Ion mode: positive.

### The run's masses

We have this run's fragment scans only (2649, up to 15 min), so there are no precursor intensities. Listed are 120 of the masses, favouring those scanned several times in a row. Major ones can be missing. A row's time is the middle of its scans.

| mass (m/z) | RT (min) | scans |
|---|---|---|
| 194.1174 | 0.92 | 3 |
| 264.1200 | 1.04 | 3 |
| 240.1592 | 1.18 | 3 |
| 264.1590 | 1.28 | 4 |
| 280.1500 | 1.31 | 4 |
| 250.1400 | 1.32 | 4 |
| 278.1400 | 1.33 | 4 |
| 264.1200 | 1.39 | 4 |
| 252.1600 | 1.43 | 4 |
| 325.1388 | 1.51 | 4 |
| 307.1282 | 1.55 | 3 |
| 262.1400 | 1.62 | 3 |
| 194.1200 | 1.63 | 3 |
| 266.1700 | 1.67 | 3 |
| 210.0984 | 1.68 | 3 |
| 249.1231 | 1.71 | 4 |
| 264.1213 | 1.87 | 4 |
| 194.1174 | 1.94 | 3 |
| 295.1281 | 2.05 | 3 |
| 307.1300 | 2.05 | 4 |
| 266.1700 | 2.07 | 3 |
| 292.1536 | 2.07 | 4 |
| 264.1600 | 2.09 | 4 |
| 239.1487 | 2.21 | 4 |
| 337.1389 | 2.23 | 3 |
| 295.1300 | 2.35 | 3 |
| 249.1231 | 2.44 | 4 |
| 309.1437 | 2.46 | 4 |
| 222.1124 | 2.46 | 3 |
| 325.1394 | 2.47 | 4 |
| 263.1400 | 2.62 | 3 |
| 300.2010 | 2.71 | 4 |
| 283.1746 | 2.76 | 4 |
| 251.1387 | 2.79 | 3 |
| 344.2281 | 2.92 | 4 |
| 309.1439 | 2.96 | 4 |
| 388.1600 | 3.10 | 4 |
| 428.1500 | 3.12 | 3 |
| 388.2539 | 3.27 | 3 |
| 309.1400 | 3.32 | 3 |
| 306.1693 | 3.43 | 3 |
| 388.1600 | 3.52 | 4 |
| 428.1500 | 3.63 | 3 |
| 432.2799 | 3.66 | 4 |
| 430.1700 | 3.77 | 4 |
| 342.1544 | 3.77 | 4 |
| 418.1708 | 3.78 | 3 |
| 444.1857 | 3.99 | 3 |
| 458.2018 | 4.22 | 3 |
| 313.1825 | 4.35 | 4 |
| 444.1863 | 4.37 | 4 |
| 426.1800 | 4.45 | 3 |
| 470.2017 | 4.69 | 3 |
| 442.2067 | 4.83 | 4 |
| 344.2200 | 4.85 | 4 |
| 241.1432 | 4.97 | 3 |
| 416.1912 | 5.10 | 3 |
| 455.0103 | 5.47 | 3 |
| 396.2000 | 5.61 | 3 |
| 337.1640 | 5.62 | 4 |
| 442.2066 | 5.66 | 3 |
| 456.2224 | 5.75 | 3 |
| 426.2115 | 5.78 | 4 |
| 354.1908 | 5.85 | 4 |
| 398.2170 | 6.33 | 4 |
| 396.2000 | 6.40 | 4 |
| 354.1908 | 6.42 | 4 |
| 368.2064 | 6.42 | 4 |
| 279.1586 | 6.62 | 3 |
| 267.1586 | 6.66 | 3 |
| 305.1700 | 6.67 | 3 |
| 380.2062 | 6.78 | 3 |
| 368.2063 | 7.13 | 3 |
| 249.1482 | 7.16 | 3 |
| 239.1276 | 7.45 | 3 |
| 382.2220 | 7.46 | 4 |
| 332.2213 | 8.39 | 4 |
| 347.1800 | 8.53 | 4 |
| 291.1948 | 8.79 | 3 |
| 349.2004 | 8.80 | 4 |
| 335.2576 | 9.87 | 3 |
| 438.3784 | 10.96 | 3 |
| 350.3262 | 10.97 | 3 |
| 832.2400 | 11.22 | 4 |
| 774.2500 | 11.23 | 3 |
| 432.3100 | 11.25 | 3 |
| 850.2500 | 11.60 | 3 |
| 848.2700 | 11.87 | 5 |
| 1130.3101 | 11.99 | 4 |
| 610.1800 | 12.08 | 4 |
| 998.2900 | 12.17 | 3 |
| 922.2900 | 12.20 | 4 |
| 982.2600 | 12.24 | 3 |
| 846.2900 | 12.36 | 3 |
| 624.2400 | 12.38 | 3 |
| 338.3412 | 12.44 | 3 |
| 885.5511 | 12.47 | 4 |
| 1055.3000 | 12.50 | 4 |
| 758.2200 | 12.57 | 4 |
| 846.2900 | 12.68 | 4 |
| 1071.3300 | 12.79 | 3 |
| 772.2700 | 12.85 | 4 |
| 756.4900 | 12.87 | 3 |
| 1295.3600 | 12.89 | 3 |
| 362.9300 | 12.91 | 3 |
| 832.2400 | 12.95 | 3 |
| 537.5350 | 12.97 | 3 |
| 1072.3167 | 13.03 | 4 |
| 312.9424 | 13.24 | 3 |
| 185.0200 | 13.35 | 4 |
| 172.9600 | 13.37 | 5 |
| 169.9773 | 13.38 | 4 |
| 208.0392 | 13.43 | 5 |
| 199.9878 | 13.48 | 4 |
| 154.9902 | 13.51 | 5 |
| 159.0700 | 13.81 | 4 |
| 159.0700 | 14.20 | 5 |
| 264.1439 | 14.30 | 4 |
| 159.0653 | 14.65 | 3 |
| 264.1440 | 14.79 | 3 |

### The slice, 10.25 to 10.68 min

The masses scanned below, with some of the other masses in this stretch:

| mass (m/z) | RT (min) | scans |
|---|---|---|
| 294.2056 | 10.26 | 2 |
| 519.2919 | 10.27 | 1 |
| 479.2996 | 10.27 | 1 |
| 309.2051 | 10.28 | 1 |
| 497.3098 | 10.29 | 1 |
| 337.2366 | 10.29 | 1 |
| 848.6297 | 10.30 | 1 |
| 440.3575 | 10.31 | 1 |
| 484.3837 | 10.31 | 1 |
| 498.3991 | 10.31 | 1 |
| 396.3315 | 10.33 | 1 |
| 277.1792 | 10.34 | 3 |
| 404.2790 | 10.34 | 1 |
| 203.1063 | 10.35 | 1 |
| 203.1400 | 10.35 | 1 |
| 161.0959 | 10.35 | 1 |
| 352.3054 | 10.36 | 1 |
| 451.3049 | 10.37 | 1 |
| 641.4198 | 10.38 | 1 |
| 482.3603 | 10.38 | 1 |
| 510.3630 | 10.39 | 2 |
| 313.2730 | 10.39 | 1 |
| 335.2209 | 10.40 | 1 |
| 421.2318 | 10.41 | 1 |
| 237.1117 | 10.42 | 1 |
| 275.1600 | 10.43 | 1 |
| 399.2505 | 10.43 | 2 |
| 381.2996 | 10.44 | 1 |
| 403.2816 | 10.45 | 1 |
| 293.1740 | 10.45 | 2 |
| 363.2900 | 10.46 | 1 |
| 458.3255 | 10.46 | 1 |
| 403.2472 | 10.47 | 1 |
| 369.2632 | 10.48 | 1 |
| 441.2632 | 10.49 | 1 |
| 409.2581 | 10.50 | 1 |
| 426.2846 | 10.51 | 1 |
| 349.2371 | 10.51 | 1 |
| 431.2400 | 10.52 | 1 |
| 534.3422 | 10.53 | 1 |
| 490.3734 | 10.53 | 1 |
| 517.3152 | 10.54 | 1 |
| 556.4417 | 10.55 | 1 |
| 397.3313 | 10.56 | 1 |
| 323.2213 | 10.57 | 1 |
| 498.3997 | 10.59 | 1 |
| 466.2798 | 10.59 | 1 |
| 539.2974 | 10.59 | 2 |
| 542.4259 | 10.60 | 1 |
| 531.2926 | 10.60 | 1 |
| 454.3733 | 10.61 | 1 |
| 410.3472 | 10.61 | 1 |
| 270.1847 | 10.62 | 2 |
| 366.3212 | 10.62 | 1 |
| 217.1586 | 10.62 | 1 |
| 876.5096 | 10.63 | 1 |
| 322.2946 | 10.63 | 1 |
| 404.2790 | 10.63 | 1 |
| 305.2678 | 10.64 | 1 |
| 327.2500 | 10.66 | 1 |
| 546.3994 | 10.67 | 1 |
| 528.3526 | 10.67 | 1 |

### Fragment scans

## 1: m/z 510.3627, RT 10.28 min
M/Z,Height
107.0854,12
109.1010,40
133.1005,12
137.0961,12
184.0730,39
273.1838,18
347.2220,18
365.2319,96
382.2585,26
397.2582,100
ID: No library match. Formula candidates: C25H52NO9+ 0.34. Low-mass fragments fit 137.0961 C9H13O+, 109.1010 C8H13+, 107.0854 C8H11+.

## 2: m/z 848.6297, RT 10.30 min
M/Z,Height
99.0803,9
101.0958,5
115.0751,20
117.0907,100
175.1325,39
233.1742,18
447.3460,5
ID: Likely CC(O)COC(C)COC(C)COC(C)COC(C)COC(C)COC(C)COC(C)COC(C)COC(C)COC(C)COC(C)COC(C)COC(C)CO (C42H86O15, [M+NH4]+). Class: Organooxygen compounds.
Possible structures for C42H86O15 [M+NH4]+ (probability):
- CC(O)COC(C)COC(C)COC(C)COC(C)COC(C)COC(C)COC(C)COC(C)COC(C)COC(C)COC(C)COC(C)COC(C)CO: 0.78
- none of these: 0.22
Assigned peaks:
- 99.0803 C6H11O+
- 101.0958 C6H13O+
- 115.0751 C6H11O2+
- 117.0907 C6H13O2+
- 175.1325 C9H19O3+
- 233.1742 C12H25O4+
- 447.3460 C28H47O4+

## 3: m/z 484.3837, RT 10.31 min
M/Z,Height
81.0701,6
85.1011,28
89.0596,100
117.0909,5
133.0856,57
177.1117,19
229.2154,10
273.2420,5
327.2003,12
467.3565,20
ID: Tentatively CCCCCCCCCCOCCOCCOCCOCCOCCOCCOCCO or a related isomer (C24H50O8, [M+NH4]+). Class: Organooxygen compounds.
Assigned peaks:
- 81.0701 C6H9+
- 85.1011 C6H13+
- 89.0596 C4H9O2+
- 117.0909 C6H13O2+
- 177.1117 C8H17O4+
- 229.2154 C14H29O2+
- 327.2003 C14H31O8+
- 467.3565 C24H51O8+ (NH3 lost)

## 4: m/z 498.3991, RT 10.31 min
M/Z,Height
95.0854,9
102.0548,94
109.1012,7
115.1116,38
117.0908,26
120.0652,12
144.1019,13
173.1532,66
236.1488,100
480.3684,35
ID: The ion is C25H56NO8+. Class: Organooxygen compounds.
Assigned peaks:
- 95.0854 C7H11+
- 109.1012 C8H13+
- 115.1116 C7H15O+
- 117.0908 C6H13O2+
- 173.1532 C10H21O2+
- 236.1488 C10H22NO5+

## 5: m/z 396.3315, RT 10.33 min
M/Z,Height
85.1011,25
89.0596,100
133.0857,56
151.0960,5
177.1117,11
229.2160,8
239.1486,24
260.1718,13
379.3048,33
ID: Tentatively 2-[2-[2-[2-(2-decoxyethoxy)ethoxy]ethoxy]ethoxy]ethanol, CCCCCCCCCCOCCOCCOCCOCCOCCO or a related isomer (C20H42O6, [M+NH4]+). Class: Organooxygen compounds.
Assigned peaks:
- 85.1011 C6H13+
- 89.0596 C4H9O2+
- 151.0960 C6H15O4+
- 177.1117 C8H17O4+
- 239.1486 C10H23O6+
- 379.3048 C20H43O6+ (NH3 lost)

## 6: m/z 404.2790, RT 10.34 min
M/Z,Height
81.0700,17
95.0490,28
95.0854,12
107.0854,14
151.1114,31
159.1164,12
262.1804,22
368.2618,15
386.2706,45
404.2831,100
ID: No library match. No confident formula. Low-mass fragments fit 159.1164 C12H15+, 151.1114 C10H15O+, 107.0854 C8H11+, 95.0854 C7H11+, 95.0490 C6H7O+, 81.0700 C6H9+.

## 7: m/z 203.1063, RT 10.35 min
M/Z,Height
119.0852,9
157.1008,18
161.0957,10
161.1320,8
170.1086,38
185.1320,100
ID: The ion is C13H15O2+.

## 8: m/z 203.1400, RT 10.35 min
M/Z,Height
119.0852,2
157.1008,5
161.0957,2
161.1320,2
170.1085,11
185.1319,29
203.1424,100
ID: Ion C14H19O+, likely [M+H]+ of C14H18O; structure open.
Assigned peaks:
- 119.0852 C9H11+ (C5H8O lost)
- 157.1008 C12H13+ (C2H6O lost)
- 161.0957 C11H13O+ (C3H6 lost)
- 161.1320 C12H17+ (C2H2O lost)
- 170.1085 C13H14+•
- 185.1319 C14H17+ (H2O lost)
- 203.1424 C14H19O+ (precursor)

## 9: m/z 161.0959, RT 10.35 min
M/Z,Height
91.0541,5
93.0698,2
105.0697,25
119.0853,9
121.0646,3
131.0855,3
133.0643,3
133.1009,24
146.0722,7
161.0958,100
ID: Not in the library, but it fragments like 4-Phenyl-3-buten-2-one (CC(=O)C=Cc1ccccc1) offset by +14.0157 = +CH2. That gives C11H12O ([M+H]+). Reads as one more CH2 (methylated form or homolog). The formula is firmer than the structure.
Assigned peaks:
- 91.0541 C7H7+ (C4H6O lost)
- 93.0698 C7H9+ (C4H4O lost)
- 105.0697 C8H9+ (C3H4O lost)
- 119.0853 C9H11+ (C2H2O lost)
- 121.0646 C8H9O+ (C3H4 lost)
- 131.0855 C10H11+ (CH2O lost)
- 146.0722 C10H10O+•
- 161.0958 C11H13O+ (precursor)

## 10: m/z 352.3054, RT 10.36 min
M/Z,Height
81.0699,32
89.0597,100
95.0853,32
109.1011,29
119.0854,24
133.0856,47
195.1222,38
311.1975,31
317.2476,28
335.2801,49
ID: Ion C18H42NO5+, likely [M+NH4]+ of C18H38O5; structure open. Class: Organooxygen compounds.
Possible structures for C18H38O5 [M+NH4]+ (probability):
- 2-[2-[2-(2-decoxyethoxy)ethoxy]ethoxy]ethanol, CCCCCCCCCCOCCOCCOCCOCCO: 0.19
- none of these: 0.81
Assigned peaks:
- 81.0699 C6H9+
- 95.0853 C7H11+
- 109.1011 C8H13+
- 119.0854 C9H11+
- 195.1222 C8H19O5+

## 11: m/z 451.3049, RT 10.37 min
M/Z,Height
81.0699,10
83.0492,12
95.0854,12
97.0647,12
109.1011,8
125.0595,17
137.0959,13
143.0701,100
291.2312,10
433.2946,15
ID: The ion is C26H43O6+.
Assigned peaks:
- 81.0699 C6H9+
- 83.0492 C5H7O+
- 95.0854 C7H11+
- 97.0647 C6H9O+
- 109.1011 C8H13+
- 125.0595 C7H9O2+
- 137.0959 C9H13O+
- 143.0701 C7H11O3+
- 291.2312 C19H31O2+
- 433.2946 C26H41O5+ (H2O lost)

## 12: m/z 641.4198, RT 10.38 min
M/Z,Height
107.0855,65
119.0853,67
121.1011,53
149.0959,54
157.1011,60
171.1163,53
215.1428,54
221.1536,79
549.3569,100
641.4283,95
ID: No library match. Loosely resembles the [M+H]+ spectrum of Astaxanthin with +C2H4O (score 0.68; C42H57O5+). Formula candidates: C42H57O5+ 0.76. The first would be C42H56O5 as [M+H]+. Assuming C42H57O5+: peaks explained: 549.3569 C35H49O5+, 221.1536 C14H21O2+, 215.1428 C15H19O+, 171.1163 C13H15+, 157.1011 C12H13+, 149.0959 C10H13O+, 119.0853 C9H11+, 107.0855 C8H11+.

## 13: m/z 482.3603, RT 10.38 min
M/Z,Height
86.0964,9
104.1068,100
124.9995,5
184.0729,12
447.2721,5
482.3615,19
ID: Probably LPC O-16:0, C24H52NO6P, as [M+H]+.
Assigned peaks:
- 86.0964 C5H12N+
- 104.1068 C5H14NO+
- 124.9995 C2H6O4P+
- 184.0729 C5H15NO4P+
- 482.3615 C24H53NO6P+ (precursor)

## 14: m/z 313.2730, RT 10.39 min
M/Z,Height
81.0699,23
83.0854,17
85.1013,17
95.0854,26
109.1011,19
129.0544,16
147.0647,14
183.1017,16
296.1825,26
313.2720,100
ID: Best ion formula, uncertain: C19H37O3+. Class: Fatty Acyls.
Assigned peaks:
- 81.0699 C6H9+
- 83.0854 C6H11+
- 85.1013 C6H13+
- 95.0854 C7H11+
- 109.1011 C8H13+
- 129.0544 C6H9O3+
- 313.2720 C19H37O3+ (precursor)

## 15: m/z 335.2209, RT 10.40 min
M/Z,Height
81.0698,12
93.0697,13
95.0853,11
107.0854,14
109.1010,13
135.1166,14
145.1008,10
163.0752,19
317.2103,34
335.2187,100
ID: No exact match. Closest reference: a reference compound, CC1=C(CCC(C)CC(=O)O)C2(C)CCCC(C)(C)C2C(=O)C1 ([M+H]+ 321.2424), shifted by +13.9793 (+O -H2). Likely C20H30O4, observed as [M+H]+. The formula is firmer than the structure.
Assigned peaks:
- 81.0698 C6H9+
- 93.0697 C7H9+
- 95.0853 C7H11+
- 107.0854 C8H11+
- 109.1010 C8H13+
- 135.1166 C10H15+
- 163.0752 C10H11O2+
- 317.2103 C20H29O3+ (H2O lost)
- 335.2187 C20H31O4+ (precursor)

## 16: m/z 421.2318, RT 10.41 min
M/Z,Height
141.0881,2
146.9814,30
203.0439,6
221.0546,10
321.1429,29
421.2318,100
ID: Ion C18H39NaO7P+, likely [M+Na]+ of C18H39O7P; structure open. Class: Organic phosphoric acids and derivatives.
Possible structures for C18H39O7P [M+Na]+ (probability):
- Tri(butoxyethyl)phosphate, CCCCOCCOP(=O)(OCCOCCCC)OCCOCCCC: 0.17
- none of these: 0.83
Assigned peaks:
- 141.0881 C6H14NaO2+
- 146.9814 C2H5NaO4P+
- 203.0439 C6H13NaO4P+
- 221.0546 C6H15NaO5P+
- 321.1429 C12H27NaO6P+
- 421.2318 C18H39NaO7P+ (precursor)

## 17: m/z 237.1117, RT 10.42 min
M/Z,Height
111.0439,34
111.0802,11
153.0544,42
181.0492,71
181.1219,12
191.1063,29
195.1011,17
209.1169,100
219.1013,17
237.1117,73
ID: The ion is C13H17O4+.
Assigned peaks:
- 111.0439 C6H7O2+
- 111.0802 C7H11O+
- 153.0544 C8H9O3+ (C5H8O lost)
- 181.0492 C9H9O4+ (C4H8 lost)
- 181.1219 C11H17O2+ (C2O2 lost)
- 191.1063 C12H15O2+ (CH2O2 lost)
- 195.1011 C11H15O3+ (C2H2O lost)
- 209.1169 C12H17O3+ (CO lost)
- 219.1013 C13H15O3+ (H2O lost)
- 237.1117 C13H17O4+ (precursor)

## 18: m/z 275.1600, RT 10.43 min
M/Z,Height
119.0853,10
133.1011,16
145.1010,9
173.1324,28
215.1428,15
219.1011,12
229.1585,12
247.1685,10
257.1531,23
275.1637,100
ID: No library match. No confident formula. Low-mass fragments fit 119.0853 C9H11+.

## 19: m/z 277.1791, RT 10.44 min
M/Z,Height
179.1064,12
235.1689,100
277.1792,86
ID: Ion C17H25O3+, likely [M+H]+ of C17H24O3; structure open.
Possible structures for C17H24O3 [M+H]+ (probability):
- (3,6-ditert-butyl-2-formylphenyl) acetate, CC(=O)Oc1c(C(C)(C)C)ccc(C(C)(C)C)c1C=O: 0.09
- (2,6-ditert-butyl-4-formylphenyl) acetate, CC(=O)Oc1c(C(C)(C)C)cc(C=O)cc1C(C)(C)C: 0.04
- CC(=O)OC=C1C=C(C(C)(C)C)C(=O)C(C(C)(C)C)=C1: 0.03
- none of these: 0.84
Assigned peaks:
- 179.1064 C11H15O2+ (C6H10O lost)
- 235.1689 C15H23O2+ (C2H2O lost)
- 277.1792 C17H25O3+ (precursor)

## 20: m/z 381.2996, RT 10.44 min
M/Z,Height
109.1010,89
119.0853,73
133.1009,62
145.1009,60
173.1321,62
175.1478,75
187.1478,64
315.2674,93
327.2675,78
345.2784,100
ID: The ion is C23H41O4+.
Assigned peaks:
- 109.1010 C8H13+
- 119.0853 C9H11+
- 173.1321 C13H17+
- 175.1478 C13H19+
- 187.1478 C14H19+
- 315.2674 C22H35O+
- 327.2675 C23H35O+ (3 H2O lost)
- 345.2784 C23H37O2+ (2 H2O lost)

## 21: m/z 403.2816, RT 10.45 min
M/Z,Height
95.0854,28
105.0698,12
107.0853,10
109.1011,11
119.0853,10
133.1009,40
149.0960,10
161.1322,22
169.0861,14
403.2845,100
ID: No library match. Formula candidates: C23H40NaO4+ 0.11. Low-mass fragments fit 169.0861 C9H13O3+, 161.1322 C12H17+, 149.0960 C10H13O+, 119.0853 C9H11+, 109.1011 C8H13+, 107.0853 C8H11+, 105.0698 C8H9+, 95.0854 C7H11+.

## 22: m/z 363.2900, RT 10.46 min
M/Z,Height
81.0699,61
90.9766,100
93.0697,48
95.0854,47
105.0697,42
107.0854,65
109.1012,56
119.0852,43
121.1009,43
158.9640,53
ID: Best ion formula, uncertain: C23H39O3+.
Assigned peaks:
- 81.0699 C6H9+
- 93.0697 C7H9+
- 95.0854 C7H11+
- 105.0697 C8H9+
- 107.0854 C8H11+
- 109.1012 C8H13+
- 119.0852 C9H11+

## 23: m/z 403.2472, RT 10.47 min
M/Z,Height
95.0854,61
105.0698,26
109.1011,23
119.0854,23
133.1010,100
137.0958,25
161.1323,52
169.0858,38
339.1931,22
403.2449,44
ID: The ion is C24H35O5+.
Assigned peaks:
- 95.0854 C7H11+
- 105.0698 C8H9+
- 109.1011 C8H13+
- 119.0854 C9H11+
- 137.0958 C9H13O+
- 161.1323 C12H17+
- 169.0858 C9H13O3+
- 403.2449 C24H35O5+ (precursor)

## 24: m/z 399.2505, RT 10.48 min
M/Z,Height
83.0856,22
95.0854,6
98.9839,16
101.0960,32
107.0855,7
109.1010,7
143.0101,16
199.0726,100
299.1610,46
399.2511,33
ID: Elutes with scan 16, and the two masses fit one molecule, C18H39O7P, as [M+Na]+ there and [M+H]+ here. Formula C18H39O7P, ion [M+H]+. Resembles Tri(butoxyethyl)phosphate (CCCCOCCOP(=O)(OCCOCCCC)OCCOCCCC) but not peak for peak; possibly an isomer. Class: Organic acids and derivatives / Organic phosphoric acids and derivatives.
Assigned peaks:
- 83.0856 C6H11+
- 98.9839 H4O4P+
- 101.0960 C6H13O+
- 143.0101 C2H8O5P+
- 199.0726 C6H16O5P+
- 299.1610 C12H28O6P+
- 399.2511 C18H40O7P+ (precursor)

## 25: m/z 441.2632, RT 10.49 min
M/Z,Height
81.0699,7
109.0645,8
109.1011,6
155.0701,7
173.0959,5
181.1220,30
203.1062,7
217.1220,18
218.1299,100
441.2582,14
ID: The ion is C27H37O5+.
Assigned peaks:
- 81.0699 C6H9+
- 109.0645 C7H9O+
- 109.1011 C8H13+
- 155.0701 C8H11O3+
- 173.0959 C12H13O+
- 181.1220 C11H17O2+
- 203.1062 C13H15O2+
- 217.1220 C14H17O2+
- 218.1299 C14H18O2+•
- 441.2582 C27H37O5+ (precursor)

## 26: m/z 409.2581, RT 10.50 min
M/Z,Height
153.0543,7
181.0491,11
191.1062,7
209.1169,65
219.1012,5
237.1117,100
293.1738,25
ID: Best ion formula, uncertain: C23H37O6+.
Assigned peaks:
- 153.0543 C8H9O3+
- 181.0491 C9H9O4+
- 191.1062 C12H15O2+
- 209.1169 C12H17O3+
- 219.1012 C13H15O3+
- 237.1117 C13H17O4+
- 293.1738 C17H25O4+

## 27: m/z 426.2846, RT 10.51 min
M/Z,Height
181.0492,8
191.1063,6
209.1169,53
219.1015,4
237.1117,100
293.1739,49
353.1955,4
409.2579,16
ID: Ion C23H40NO6+, likely [M+NH4]+ of C23H36O6; structure open.
Assigned peaks:
- 181.0492 C9H9O4+
- 191.1063 C12H15O2+
- 209.1169 C12H17O3+
- 219.1015 C13H15O3+
- 237.1117 C13H17O4+
- 293.1739 C17H25O4+
- 353.1955 C19H29O6+ (C4H11N lost)
- 409.2579 C23H37O6+ (NH3 lost)

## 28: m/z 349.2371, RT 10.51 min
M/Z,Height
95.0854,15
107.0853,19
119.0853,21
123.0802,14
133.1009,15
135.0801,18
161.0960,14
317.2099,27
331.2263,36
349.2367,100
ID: The ion is C21H33O4+.
Assigned peaks:
- 95.0854 C7H11+
- 107.0853 C8H11+
- 119.0853 C9H11+
- 123.0802 C8H11O+
- 135.0801 C9H11O+
- 161.0960 C11H13O+
- 317.2099 C20H29O3+ (CH4O lost)
- 331.2263 C21H31O3+ (H2O lost)
- 349.2367 C21H33O4+ (precursor)

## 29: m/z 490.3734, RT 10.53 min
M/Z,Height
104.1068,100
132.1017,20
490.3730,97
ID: The ion is C26H52NO7+.
Assigned peaks:
- 104.1068 C5H14NO+
- 132.1017 C6H14NO2+
- 490.3730 C26H52NO7+ (precursor)

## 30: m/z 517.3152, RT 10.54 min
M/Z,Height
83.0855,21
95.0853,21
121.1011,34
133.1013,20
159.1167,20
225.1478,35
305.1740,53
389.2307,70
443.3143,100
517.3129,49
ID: The ion is C30H45O7+.
Assigned peaks:
- 83.0855 C6H11+
- 95.0853 C7H11+
- 159.1167 C12H15+
- 225.1478 C13H21O3+
- 305.1740 C18H25O4+
- 389.2307 C23H33O5+
- 443.3143 C28H43O4+ (C2H2O3 lost)
- 517.3129 C30H45O7+ (precursor)

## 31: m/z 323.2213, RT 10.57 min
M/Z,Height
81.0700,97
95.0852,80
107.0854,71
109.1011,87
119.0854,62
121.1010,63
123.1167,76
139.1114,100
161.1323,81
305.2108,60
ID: The ion is C19H31O4+.
Assigned peaks:
- 81.0700 C6H9+
- 95.0852 C7H11+
- 107.0854 C8H11+
- 109.1011 C8H13+
- 119.0854 C9H11+
- 123.1167 C9H15+
- 139.1114 C9H15O+
- 161.1323 C12H17+
- 305.2108 C19H29O3+ (H2O lost)

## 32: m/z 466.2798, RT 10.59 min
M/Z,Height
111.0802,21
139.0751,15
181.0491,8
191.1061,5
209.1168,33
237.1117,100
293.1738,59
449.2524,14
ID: Ion C25H40NO7+, likely [M+NH4]+ of C25H36O7; structure open.
Assigned peaks:
- 111.0802 C7H11O+
- 139.0751 C8H11O2+
- 181.0491 C9H9O4+
- 191.1061 C12H15O2+
- 209.1168 C12H17O3+
- 237.1117 C13H17O4+
- 293.1738 C17H25O4+
- 449.2524 C25H37O7+ (NH3 lost)

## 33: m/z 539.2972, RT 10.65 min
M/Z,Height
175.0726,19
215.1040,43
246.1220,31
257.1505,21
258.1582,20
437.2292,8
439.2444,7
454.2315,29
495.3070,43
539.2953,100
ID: Ion C30H44NaO7+, likely [M+Na]+ of C30H44O7; structure open.
Assigned peaks:
- 175.0726 C9H12NaO2+
- 215.1040 C12H16NaO2+
- 246.1220 C13H19NaO3+•
- 257.1505 C15H22NaO2+
- 258.1582 C15H23NaO2+•
- 437.2292 C25H34NaO5+
- 439.2444 C25H36NaO5+
- 454.2315 C25H35NaO6+•
- 495.3070 C29H44NaO5+ (CO2 lost)
- 539.2953 C30H44NaO7+ (precursor)

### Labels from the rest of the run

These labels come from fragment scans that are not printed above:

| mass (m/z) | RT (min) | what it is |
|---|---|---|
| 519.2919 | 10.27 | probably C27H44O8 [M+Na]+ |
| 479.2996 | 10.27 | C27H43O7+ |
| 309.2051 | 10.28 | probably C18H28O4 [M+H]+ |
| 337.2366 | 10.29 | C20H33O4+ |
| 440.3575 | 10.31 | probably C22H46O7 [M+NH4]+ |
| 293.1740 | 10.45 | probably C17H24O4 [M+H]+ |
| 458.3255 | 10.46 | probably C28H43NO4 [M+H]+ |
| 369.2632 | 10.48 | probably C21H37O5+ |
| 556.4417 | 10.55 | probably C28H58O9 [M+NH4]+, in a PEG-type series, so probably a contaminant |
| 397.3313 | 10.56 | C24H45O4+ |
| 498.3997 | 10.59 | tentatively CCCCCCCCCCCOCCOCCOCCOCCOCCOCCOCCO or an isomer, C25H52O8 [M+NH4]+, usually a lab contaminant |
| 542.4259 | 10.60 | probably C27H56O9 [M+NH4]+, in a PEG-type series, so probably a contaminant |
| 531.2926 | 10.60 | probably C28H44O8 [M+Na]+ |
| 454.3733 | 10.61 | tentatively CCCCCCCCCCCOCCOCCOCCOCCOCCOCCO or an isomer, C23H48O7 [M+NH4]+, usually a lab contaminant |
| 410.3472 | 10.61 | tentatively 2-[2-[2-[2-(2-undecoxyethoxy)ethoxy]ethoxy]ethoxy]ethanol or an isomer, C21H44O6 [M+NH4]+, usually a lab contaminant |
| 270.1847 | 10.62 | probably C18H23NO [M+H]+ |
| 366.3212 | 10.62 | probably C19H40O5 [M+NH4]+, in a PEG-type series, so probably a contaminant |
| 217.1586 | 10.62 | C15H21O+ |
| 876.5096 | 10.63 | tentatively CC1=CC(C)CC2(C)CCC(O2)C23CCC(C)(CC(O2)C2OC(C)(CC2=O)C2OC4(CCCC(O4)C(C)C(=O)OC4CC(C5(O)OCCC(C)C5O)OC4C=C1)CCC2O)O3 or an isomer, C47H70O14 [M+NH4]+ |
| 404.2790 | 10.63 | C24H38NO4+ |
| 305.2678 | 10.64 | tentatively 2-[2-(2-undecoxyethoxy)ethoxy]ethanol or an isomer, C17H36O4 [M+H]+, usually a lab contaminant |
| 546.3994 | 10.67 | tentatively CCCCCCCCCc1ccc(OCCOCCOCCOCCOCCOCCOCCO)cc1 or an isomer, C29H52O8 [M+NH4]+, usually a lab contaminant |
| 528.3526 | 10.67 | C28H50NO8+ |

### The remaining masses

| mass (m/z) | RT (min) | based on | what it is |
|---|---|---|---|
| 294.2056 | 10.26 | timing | probably [M+NH4]+ of the molecule that gives 277.1792 (C17H24O3) |
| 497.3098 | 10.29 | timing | probably [M+H]+ of the molecule that gives 519.2919 (C27H44O8) |
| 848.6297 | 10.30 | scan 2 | likely CC(O)COC(C)COC(C)COC(C)COC(C)COC(C)COC(C)COC(C)COC(C)COC(C)COC(C)COC(C)COC(C)COC(C)CO, C42H86O15 [M+NH4]+, usually a lab contaminant |
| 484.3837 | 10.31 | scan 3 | tentatively CCCCCCCCCCOCCOCCOCCOCCOCCOCCOCCO or an isomer, C24H50O8 [M+NH4]+, usually a lab contaminant |
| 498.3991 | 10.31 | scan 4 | C25H56NO8+, in a PEG-type series, so probably a contaminant |
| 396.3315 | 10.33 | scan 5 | tentatively 2-[2-[2-[2-(2-decoxyethoxy)ethoxy]ethoxy]ethoxy]ethanol or an isomer, C20H42O6 [M+NH4]+, usually a lab contaminant |
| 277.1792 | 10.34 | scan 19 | probably C17H24O3 [M+H]+ |
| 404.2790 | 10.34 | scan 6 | unknown |
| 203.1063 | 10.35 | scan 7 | probably C13H15O2+ |
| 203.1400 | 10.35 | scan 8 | probably C14H18O [M+H]+ |
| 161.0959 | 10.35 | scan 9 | probably C11H12O [M+H]+ |
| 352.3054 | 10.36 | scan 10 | probably C18H38O5 [M+NH4]+ |
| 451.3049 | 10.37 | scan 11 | C26H43O6+ |
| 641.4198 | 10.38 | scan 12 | unknown |
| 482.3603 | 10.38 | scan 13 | likely LPC O-16:0, C24H52NO6P [M+H]+ |
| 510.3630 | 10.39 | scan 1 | unknown |
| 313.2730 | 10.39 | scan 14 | tentatively C19H37O3+ |
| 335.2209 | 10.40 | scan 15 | probably C20H30O4 [M+H]+ |
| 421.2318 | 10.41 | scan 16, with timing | probably [M+Na]+ of the molecule that gives 399.2505 (tentatively Tri(butoxyethyl)phosphate or an isomer), usually a lab contaminant |
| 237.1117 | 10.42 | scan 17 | C13H17O4+ |
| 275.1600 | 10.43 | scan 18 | unknown |
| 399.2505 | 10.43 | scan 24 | tentatively Tri(butoxyethyl)phosphate or an isomer, C18H39O7P [M+H]+, usually a lab contaminant |
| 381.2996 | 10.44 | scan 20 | C23H41O4+ |
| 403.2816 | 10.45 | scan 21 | unknown |
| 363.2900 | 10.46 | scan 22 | tentatively C23H39O3+ |
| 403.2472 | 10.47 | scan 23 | C24H35O5+ |
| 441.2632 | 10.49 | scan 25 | C27H37O5+ |
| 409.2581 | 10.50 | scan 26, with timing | probably [M+H]+ of the molecule that gives 426.2846 (C23H36O6) |
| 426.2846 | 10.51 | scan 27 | probably C23H36O6 [M+NH4]+ |
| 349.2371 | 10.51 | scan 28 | C21H33O4+ |
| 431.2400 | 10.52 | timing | probably [M+Na]+ of the molecule that gives 426.2846 (C23H36O6) |
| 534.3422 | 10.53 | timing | probably [M+NH4]+ of the molecule that gives 539.2974 (C30H44O7) |
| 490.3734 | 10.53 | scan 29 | C26H52NO7+ |
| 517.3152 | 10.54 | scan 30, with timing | probably [M+H]+ of the molecule that gives 539.2974 (C30H44O7) |
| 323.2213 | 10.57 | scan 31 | C19H31O4+ |
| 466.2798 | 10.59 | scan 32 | probably C25H36O7 [M+NH4]+ |
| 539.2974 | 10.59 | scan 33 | probably C30H44O7 [M+Na]+ |
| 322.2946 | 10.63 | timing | probably [M+NH4]+ of the molecule that gives 305.2678 (tentatively 2-[2-(2-undecoxyethoxy)ethoxy]ethanol or an isomer), usually a lab contaminant |
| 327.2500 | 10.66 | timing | probably [M+Na]+ of the molecule that gives 305.2678 (tentatively 2-[2-(2-undecoxyethoxy)ethoxy]ethanol or an isomer), usually a lab contaminant |

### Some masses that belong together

- At 10.27 min, 2 masses probably come from one molecule, C27H44O8: 519.2919 [M+Na]+ and 497.3098 [M+H]+.
- At 10.34 min, 2 masses probably come from one molecule, C17H24O3: 277.1792 [M+H]+ and 294.2056 [M+NH4]+.
- At 10.43 min, 2 masses probably come from one molecule, tentatively Tri(butoxyethyl)phosphate or an isomer (C18H39O7P), usually a lab contaminant: 399.2505 [M+H]+ and 421.2318 [M+Na]+.
- At 10.51 min, 3 masses probably come from one molecule, C23H36O6: 426.2846 [M+NH4]+, 409.2581 [M+H]+ and 431.2400 [M+Na]+.
- At 10.59 min, 3 masses probably come from one molecule, C30H44O7: 539.2974 [M+Na]+, 517.3152 [M+H]+ and 534.3422 [M+NH4]+.
- At 10.64 min, 3 masses probably come from one molecule, tentatively 2-[2-(2-undecoxyethoxy)ethoxy]ethanol or an isomer (C17H36O4), usually a lab contaminant: 305.2678 [M+H]+, 327.2500 [M+Na]+ and 322.2946 [M+NH4]+.